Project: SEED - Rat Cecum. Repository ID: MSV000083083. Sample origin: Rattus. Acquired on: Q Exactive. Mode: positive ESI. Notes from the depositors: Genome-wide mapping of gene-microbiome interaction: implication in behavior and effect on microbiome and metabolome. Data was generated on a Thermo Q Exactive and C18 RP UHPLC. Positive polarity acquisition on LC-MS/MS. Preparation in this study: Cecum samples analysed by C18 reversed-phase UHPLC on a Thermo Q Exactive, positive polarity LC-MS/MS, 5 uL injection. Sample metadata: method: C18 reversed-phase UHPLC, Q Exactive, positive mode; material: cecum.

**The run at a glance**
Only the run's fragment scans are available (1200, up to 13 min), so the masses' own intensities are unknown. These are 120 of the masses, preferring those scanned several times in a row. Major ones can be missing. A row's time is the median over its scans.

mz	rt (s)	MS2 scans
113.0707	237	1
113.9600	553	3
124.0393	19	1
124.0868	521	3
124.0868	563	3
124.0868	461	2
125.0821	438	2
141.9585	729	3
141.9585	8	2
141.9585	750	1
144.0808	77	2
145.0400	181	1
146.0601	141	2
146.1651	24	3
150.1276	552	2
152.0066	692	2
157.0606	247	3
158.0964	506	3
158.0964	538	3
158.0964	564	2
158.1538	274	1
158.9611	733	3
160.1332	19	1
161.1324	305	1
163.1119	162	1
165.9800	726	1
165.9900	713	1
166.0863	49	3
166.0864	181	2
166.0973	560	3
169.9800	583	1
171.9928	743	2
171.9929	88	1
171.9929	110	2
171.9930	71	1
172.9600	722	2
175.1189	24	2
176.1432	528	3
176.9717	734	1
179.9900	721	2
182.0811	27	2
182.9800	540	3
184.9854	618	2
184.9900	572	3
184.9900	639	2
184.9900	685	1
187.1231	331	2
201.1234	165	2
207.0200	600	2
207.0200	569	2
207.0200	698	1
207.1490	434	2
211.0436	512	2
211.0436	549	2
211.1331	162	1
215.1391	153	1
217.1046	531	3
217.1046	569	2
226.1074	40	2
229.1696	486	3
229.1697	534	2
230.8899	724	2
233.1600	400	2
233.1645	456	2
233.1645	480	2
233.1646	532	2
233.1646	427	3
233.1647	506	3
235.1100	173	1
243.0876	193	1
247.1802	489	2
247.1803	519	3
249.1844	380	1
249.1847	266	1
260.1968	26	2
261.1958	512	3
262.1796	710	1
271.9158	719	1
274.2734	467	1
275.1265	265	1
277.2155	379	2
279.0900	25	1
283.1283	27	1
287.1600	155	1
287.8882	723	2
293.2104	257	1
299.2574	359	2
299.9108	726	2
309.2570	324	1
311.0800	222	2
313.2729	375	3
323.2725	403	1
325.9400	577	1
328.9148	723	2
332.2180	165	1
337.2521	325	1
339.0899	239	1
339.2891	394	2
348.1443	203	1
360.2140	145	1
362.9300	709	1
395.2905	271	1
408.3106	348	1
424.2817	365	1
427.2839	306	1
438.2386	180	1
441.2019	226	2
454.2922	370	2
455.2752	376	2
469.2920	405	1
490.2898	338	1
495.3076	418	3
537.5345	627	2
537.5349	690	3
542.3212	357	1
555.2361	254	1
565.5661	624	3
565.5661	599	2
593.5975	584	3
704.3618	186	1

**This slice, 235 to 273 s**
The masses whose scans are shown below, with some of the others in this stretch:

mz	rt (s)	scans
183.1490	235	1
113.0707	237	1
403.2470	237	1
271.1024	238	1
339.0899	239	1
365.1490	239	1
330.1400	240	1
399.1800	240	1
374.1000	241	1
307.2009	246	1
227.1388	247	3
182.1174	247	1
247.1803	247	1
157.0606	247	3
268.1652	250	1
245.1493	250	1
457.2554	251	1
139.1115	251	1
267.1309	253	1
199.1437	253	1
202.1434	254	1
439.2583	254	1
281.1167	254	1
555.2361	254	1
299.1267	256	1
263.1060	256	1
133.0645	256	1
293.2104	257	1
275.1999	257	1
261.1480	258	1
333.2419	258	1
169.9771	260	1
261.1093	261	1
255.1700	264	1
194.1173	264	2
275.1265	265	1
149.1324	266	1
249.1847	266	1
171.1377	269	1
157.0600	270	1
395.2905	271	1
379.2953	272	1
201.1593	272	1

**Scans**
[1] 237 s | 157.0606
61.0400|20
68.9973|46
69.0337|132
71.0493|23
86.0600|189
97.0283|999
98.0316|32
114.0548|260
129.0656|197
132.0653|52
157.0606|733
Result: Ion formula C6H9N2O3+; adduct and structure open. May be an in-source fragment.
Assigned peaks: m/z 68.9973 C3HO2+ loss of C3H8N2O; m/z 69.0337 C4H5O+ loss of C2H4N2O2; m/z 86.0600 C4H8NO+ loss of C2HNO2; m/z 97.0283 C5H5O2+ loss of CH4N2O; m/z 114.0548 C5H8NO2+ loss of HNCO; m/z 129.0656 C5H9N2O2+ loss of CO; m/z 157.0606 precursor

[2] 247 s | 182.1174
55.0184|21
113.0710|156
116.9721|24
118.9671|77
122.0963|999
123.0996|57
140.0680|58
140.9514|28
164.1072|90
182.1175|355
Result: C10H16NO2+; most likely C10H15NO2 as [M+H]+. No structure assigned. A better scan would help confirm this.
Assigned peaks: m/z 122.0963 C8H12N+ loss of C2H4O2; m/z 164.1072 C10H14NO+ loss of H2O; m/z 182.1175 precursor

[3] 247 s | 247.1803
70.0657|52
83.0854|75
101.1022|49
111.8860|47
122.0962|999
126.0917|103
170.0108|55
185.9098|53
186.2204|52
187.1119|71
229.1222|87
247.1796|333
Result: Ion formula C15H23N2O+; adduct and structure open.
Assigned peaks: m/z 70.0657 C4H8N+; m/z 83.0854 C6H11+; m/z 122.0962 C8H12N+; m/z 126.0917 C7H12NO+; m/z 187.1119 C13H15O+ loss of C2H8N2; m/z 247.1796 precursor

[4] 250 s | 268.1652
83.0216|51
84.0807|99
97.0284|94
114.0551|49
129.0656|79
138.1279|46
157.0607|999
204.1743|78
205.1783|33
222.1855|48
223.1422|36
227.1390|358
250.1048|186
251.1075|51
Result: Ion formula C13H22N3O3+; adduct and structure open. Another ion of the same compound would help confirm this.
Assigned peaks: m/z 84.0807 C5H10N+; m/z 97.0284 C5H5O2+; m/z 114.0551 C5H8NO2+; m/z 129.0656 C5H9N2O2+; m/z 138.1279 C9H16N+; m/z 157.0607 C6H9N2O3+; m/z 227.1390 C11H19N2O3+ loss of C2H3N

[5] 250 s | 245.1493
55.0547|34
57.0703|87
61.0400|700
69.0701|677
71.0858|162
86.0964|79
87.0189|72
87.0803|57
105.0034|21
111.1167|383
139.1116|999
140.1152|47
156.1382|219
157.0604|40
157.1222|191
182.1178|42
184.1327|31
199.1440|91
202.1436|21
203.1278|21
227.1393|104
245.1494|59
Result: Tentatively 2-(carbamoylcarbamoyl)-2-ethyl-3-methylhexanoic acid, CCCC(C)C(CC)(C(=O)O)C(=O)NC(N)=O (C11H20N2O4, [M+H]+).
Assigned peaks: m/z 57.0703 C4H9+; m/z 69.0701 C5H9+; m/z 71.0858 C5H11+; m/z 86.0964 C5H12N+; m/z 87.0189 C2H3N2O2+; m/z 87.0803 C5H11O+; m/z 111.1167 C8H15+; m/z 139.1116 C9H15O+; m/z 156.1382 C9H18NO+ loss of C2H3NO3; m/z 157.1222 C9H17O2+ loss of C2H4N2O2; m/z 182.1178 C10H16NO2+ loss of CH5NO2; m/z 199.1440 C10H19N2O2+ loss of CH2O2; m/z 227.1393 C11H19N2O3+ loss of H2O; m/z 245.1494 precursor
Structure candidates for C11H20N2O4 [M+H]+, most likely first: 2-(carbamoylcarbamoyl)-2-ethyl-3-methylhexanoic acid, CCCC(C)C(CC)(C(=O)O)C(=O)NC(N)=O 0.67; something else 0.33

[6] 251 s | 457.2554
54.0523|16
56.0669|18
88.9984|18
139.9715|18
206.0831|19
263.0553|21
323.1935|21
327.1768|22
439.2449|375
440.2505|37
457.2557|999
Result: Ion formula probably C25H38NaO6+.
Assigned peaks: m/z 327.1768 C15H28NaO6+; m/z 439.2449 C25H36NaO5+ loss of H2O; m/z 457.2557 precursor

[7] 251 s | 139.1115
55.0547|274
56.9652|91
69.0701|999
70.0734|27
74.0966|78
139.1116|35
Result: Ion formula C9H15O+; adduct and structure open.
Assigned peaks: m/z 55.0547 C4H7+ loss of C5H8O; m/z 69.0701 C5H9+ loss of C4H6O; m/z 139.1116 precursor

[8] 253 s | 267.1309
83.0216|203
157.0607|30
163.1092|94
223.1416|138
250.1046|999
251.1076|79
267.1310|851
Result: Appears at about the same time as scan 5, and together they fit one molecule, C11H20N2O4, as [M+H]+ there and [M+Na]+ here. So this ion is probably C11H20N2NaO4+.
Assigned peaks: m/z 163.1092 C9H16NaO+; m/z 223.1416 C10H20N2NaO2+ loss of CO2; m/z 250.1046 C11H17NNaO4+ loss of NH3; m/z 267.1310 precursor
Structure candidates for C11H20N2O4 [M+Na]+, most likely first: 2-(carbamoylcarbamoyl)-2-ethyl-3-methylhexanoic acid, CCCC(C)C(CC)(C(=O)O)C(=O)NC(N)=O 0.25; something else 0.75

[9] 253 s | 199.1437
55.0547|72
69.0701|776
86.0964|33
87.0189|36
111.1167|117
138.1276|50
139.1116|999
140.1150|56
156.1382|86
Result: Ion formula C10H19N2O2+; adduct and structure open.
Assigned peaks: m/z 55.0547 C4H7+; m/z 69.0701 C5H9+; m/z 111.1167 C8H15+ loss of C2H4N2O2; m/z 138.1276 C9H16N+ loss of CH3NO2; m/z 139.1116 C9H15O+ loss of CH4N2O; m/z 156.1382 C9H18NO+ loss of HNCO

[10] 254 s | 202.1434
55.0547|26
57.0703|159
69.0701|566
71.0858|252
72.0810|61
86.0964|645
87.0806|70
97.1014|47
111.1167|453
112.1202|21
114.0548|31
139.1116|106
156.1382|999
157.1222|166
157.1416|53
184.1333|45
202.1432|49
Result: C10H20NO3+; most likely C10H19NO3 as [M+H]+. No structure assigned.
Assigned peaks: m/z 57.0703 C4H9+; m/z 69.0701 C5H9+; m/z 71.0858 C5H11+; m/z 72.0810 C4H10N+; m/z 86.0964 C5H12N+; m/z 87.0806 C5H11O+; m/z 97.1014 C7H13+; m/z 111.1167 C8H15+ loss of C2H5NO3; m/z 139.1116 C9H15O+ loss of CH5NO2; m/z 156.1382 C9H18NO+ loss of CH2O2; m/z 157.1222 C9H17O2+ loss of CH3NO; m/z 184.1333 C10H18NO2+ loss of H2O; m/z 202.1432 precursor

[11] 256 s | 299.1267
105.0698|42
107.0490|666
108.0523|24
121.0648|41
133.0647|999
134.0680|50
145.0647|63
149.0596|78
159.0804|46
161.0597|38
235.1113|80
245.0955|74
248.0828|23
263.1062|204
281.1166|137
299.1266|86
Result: Enterolactone, C18H18O4, [M+H]+, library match (level 2). SMILES O=C1OCC(Cc2cccc(O)c2)C1Cc1cccc(O)c1 Regioisomers cannot be ruled out by MS2.
Assigned peaks: m/z 105.0698 C8H9+; m/z 107.0490 C7H7O+; m/z 121.0648 C8H9O+; m/z 133.0647 C9H9O+; m/z 145.0647 C10H9O+; m/z 149.0596 C9H9O2+; m/z 159.0804 C11H11O+; m/z 161.0597 C10H9O2+; m/z 235.1113 C17H15O+ loss of CH2O2 + H2O; m/z 245.0955 C18H13O+ loss of 3 H2O; m/z 263.1062 C18H15O2+ loss of 2 H2O; m/z 281.1166 C18H17O3+ loss of H2O; m/z 299.1266 precursor

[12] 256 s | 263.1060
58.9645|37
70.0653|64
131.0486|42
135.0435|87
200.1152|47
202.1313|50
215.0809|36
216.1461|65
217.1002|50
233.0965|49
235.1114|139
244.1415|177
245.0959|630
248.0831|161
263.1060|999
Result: Elutes with scan 11, and the two masses fit one molecule, C18H18O4, as [M+H]+ there and [M+H-2H2O]+ here. From this scan alone: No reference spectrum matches. Ranked ion formulas (unconfirmed): C10H19N2O4S+ 0.42. Mass differences fit H2O to 245.0959, CO to 235.1114. Low-mass fragments fit 70.0653 C4H8N+.

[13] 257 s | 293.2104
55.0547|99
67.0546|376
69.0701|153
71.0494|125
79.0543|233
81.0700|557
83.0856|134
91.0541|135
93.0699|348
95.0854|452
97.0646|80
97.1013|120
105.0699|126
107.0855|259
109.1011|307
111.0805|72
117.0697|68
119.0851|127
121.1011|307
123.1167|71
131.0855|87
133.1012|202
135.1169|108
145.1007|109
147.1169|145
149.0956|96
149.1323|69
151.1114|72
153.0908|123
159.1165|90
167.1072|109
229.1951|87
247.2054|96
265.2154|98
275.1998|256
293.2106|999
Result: Ion formula C18H29O3+; adduct and structure open.
Assigned peaks: m/z 55.0547 C4H7+; m/z 67.0546 C5H7+; m/z 69.0701 C5H9+; m/z 71.0494 C4H7O+; m/z 79.0543 C6H7+; m/z 81.0700 C6H9+; m/z 83.0856 C6H11+; m/z 91.0541 C7H7+; m/z 93.0699 C7H9+; m/z 95.0854 C7H11+; m/z 97.0646 C6H9O+; m/z 97.1013 C7H13+; m/z 105.0699 C8H9+; m/z 107.0855 C8H11+; m/z 109.1011 C8H13+; m/z 111.0805 C7H11O+; m/z 117.0697 C9H9+; m/z 119.0851 C9H11+; m/z 121.1011 C9H13+; m/z 123.1167 C9H15+; m/z 131.0855 C10H11+; m/z 133.1012 C10H13+; m/z 135.1169 C10H15+; m/z 145.1007 C11H13+; m/z 147.1169 C11H15+; m/z 149.0956 C10H13O+; m/z 149.1323 C11H17+; m/z 151.1114 C10H15O+; m/z 153.0908 C9H13O2+; m/z 159.1165 C12H15+; m/z 167.1072 C10H15O2+; m/z 229.1951 C17H25+ loss of CH2O2 + H2O; m/z 247.2054 C17H27O+ loss of CH2O2; m/z 265.2154 C17H29O2+ loss of CO; m/z 275.1998 C18H27O2+ loss of H2O; m/z 293.2106 precursor

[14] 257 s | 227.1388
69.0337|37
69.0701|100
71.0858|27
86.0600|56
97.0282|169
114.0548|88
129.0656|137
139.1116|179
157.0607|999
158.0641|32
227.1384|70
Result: [M+H]+ of C11H18N2O3, probably pentobarbital, CCCC(C)C1(CC)C(=O)NC(=O)NC1=O. Likely class: Diazines.
Assigned peaks: m/z 69.0701 C5H9+; m/z 86.0600 C4H8NO+; m/z 97.0282 C5H5O2+; m/z 114.0548 C5H8NO2+; m/z 129.0656 C5H9N2O2+ loss of C6H10O; m/z 139.1116 C9H15O+ loss of C2H4N2O2; m/z 157.0607 C6H9N2O3+ loss of C5H10; m/z 227.1384 precursor
Structure candidates for C11H18N2O3 [M+H]+, most likely first: pentobarbital, CCCC(C)C1(CC)C(=O)NC(=O)NC1=O 0.83; 5-ethyl-5-pentan-3-yl-1,3-diazinane-2,4,6-trione, CCC(CC)C1(CC)C(=O)NC(=O)NC1=O 0.04; Amobarbital, CCC1(CCC(C)C)C(=O)N=C(O)NC1=O 0.03; something else 0.10

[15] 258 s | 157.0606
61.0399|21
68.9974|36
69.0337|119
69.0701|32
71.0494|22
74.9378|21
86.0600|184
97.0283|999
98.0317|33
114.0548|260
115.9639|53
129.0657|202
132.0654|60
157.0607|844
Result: Ion formula C6H9N2O3+; adduct and structure open. Likely class: Diazines. May be an in-source fragment.
Assigned peaks: m/z 69.0337 C4H5O+ loss of C2H4N2O2; m/z 86.0600 C4H8NO+ loss of C2HNO2; m/z 97.0283 C5H5O2+ loss of CH4N2O; m/z 114.0548 C5H8NO2+ loss of HNCO; m/z 129.0657 C5H9N2O2+ loss of CO; m/z 157.0607 precursor

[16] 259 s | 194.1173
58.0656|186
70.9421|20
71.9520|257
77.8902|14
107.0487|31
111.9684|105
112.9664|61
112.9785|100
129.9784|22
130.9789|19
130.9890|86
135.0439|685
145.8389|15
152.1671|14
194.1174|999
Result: C11H16NO2+; most likely C11H16NO2 as [M]+. No structure assigned.
Assigned peaks: m/z 58.0656 C3H8N+; m/z 107.0487 C7H7O+ loss of C4H9NO; m/z 135.0439 C8H7O2+ loss of C3H9N; m/z 194.1174 precursor
Structure candidates for C11H16NO2 [M]+, most likely first: (4-carboxyphenyl)methyl-trimethylazanium, C[N+](C)(C)Cc1ccc(C(=O)O)cc1 0.48; (3-carboxyphenyl)methyl-trimethylazanium, C[N+](C)(C)Cc1cccc(C(=O)O)c1 0.03; something else 0.49

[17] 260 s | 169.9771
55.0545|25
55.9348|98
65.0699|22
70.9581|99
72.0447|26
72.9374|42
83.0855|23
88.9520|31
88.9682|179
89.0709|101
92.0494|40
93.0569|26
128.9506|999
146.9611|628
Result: Reads as inorganic or metal-containing ion.

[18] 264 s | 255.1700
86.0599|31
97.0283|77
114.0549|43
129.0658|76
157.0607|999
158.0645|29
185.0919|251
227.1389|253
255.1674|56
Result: C13H23N2O3+; most likely C13H22N2O3 as [M+H]+. No structure assigned. Likely class: Diazines.
Assigned peaks: m/z 97.0283 C5H5O2+; m/z 114.0549 C5H8NO2+; m/z 129.0658 C5H9N2O2+; m/z 157.0607 C6H9N2O3+ loss of C7H14; m/z 185.0919 C8H13N2O3+ loss of C5H10; m/z 227.1389 C11H19N2O3+ loss of C2H4; m/z 255.1674 precursor
Structure candidates for C13H22N2O3 [M+H]+, most likely first: 1,5-diethyl-5-pentan-2-yl-1,3-diazinane-2,4,6-trione, CCCC(C)C1(CC)C(=O)NC(=O)N(CC)C1=O 0.13; 5,5-diethyl-1-pentan-3-yl-1,3-diazinane-2,4,6-trione, CCC(CC)N1C(=O)NC(=O)C(CC)(CC)C1=O 0.04; something else 0.83

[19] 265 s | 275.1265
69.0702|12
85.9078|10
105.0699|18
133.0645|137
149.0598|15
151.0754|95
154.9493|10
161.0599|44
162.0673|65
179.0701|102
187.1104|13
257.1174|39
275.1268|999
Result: Ion formula C16H19O4+; adduct and structure open.
Assigned peaks: m/z 69.0702 C5H9+; m/z 105.0699 C8H9+; m/z 133.0645 C9H9O+; m/z 149.0598 C9H9O2+; m/z 151.0754 C9H11O2+; m/z 161.0599 C10H9O2+; m/z 162.0673 C10H10O2+•; m/z 179.0701 C10H11O3+ loss of C6H8O; m/z 257.1174 C16H17O3+ loss of H2O; m/z 275.1268 precursor

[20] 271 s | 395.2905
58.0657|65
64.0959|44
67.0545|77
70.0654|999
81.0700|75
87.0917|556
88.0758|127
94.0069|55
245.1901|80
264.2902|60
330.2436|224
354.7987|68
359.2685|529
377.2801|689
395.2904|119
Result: C22H39N2O4+; most likely C22H38N2O4 as [M+H]+. No structure assigned.
Assigned peaks: m/z 58.0657 C3H8N+; m/z 67.0545 C5H7+; m/z 70.0654 C4H8N+; m/z 81.0700 C6H9+; m/z 87.0917 C4H11N2+; m/z 88.0758 C4H10NO+; m/z 245.1901 C17H25O+; m/z 330.2436 C21H32NO2+; m/z 359.2685 C22H35N2O2+ loss of 2 H2O; m/z 377.2801 C22H37N2O3+ loss of H2O; m/z 395.2904 precursor

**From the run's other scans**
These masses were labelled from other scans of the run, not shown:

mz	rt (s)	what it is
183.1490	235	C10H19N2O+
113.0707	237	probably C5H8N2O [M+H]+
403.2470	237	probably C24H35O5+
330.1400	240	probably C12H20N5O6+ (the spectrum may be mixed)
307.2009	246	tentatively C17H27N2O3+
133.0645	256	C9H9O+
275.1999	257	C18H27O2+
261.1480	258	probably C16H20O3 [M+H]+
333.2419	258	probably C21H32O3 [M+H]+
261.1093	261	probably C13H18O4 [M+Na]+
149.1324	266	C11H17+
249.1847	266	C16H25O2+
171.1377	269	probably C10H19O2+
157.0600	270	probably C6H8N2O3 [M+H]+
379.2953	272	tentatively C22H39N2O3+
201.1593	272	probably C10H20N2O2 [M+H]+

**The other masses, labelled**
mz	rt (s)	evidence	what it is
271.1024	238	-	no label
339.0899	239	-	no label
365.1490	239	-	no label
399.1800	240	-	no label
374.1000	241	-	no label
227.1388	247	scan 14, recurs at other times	likely pentobarbital, C11H18N2O3 [M+H]+ (perhaps background, or a peak's tail)
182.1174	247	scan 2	probably C10H15NO2 [M+H]+
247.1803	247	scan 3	C15H23N2O+
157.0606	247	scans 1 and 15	C6H9N2O3+
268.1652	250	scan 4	probably C13H22N3O3+
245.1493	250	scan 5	tentatively 2-(carbamoylcarbamoyl)-2-ethyl-3-methylhexanoic acid, C11H20N2O4 [M+H]+
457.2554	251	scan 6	tentatively C25H38NaO6+
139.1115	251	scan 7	C9H15O+
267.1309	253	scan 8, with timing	probably [M+Na]+ of the molecule that gives 245.1493 (C11H20N2O4)
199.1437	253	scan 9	C10H19N2O2+
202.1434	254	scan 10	probably C10H19NO3 [M+H]+
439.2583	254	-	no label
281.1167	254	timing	probably [M+H-H2O]+ of the molecule that gives 299.1267 (putatively Enterolactone)
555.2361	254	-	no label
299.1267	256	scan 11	putatively Enterolactone, C18H18O4 [M+H]+
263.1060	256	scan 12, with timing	probably [M+H-2H2O]+ of the molecule that gives 299.1267 (putatively Enterolactone)
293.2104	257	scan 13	C18H29O3+
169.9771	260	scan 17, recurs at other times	probably an inorganic or metal-containing ion (perhaps background, or a peak's tail)
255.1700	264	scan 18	probably C13H22N2O3 [M+H]+
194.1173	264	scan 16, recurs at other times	probably C11H16NO2 [M]+ (perhaps background, or a peak's tail)
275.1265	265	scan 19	C16H19O4+
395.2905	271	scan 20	probably C22H38N2O4 [M+H]+

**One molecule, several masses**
- At 250 s, 2 masses probably come from one molecule, tentatively 2-(carbamoylcarbamoyl)-2-ethyl-3-methylhexanoic acid (C11H20N2O4): 245.1493 [M+H]+ and 267.1309 [M+Na]+.
- At 256 s, 3 masses probably come from one molecule, putatively Enterolactone (C18H18O4): 299.1267 [M+H]+, 281.1167 [M+H-H2O]+ and 263.1060 [M+H-2H2O]+.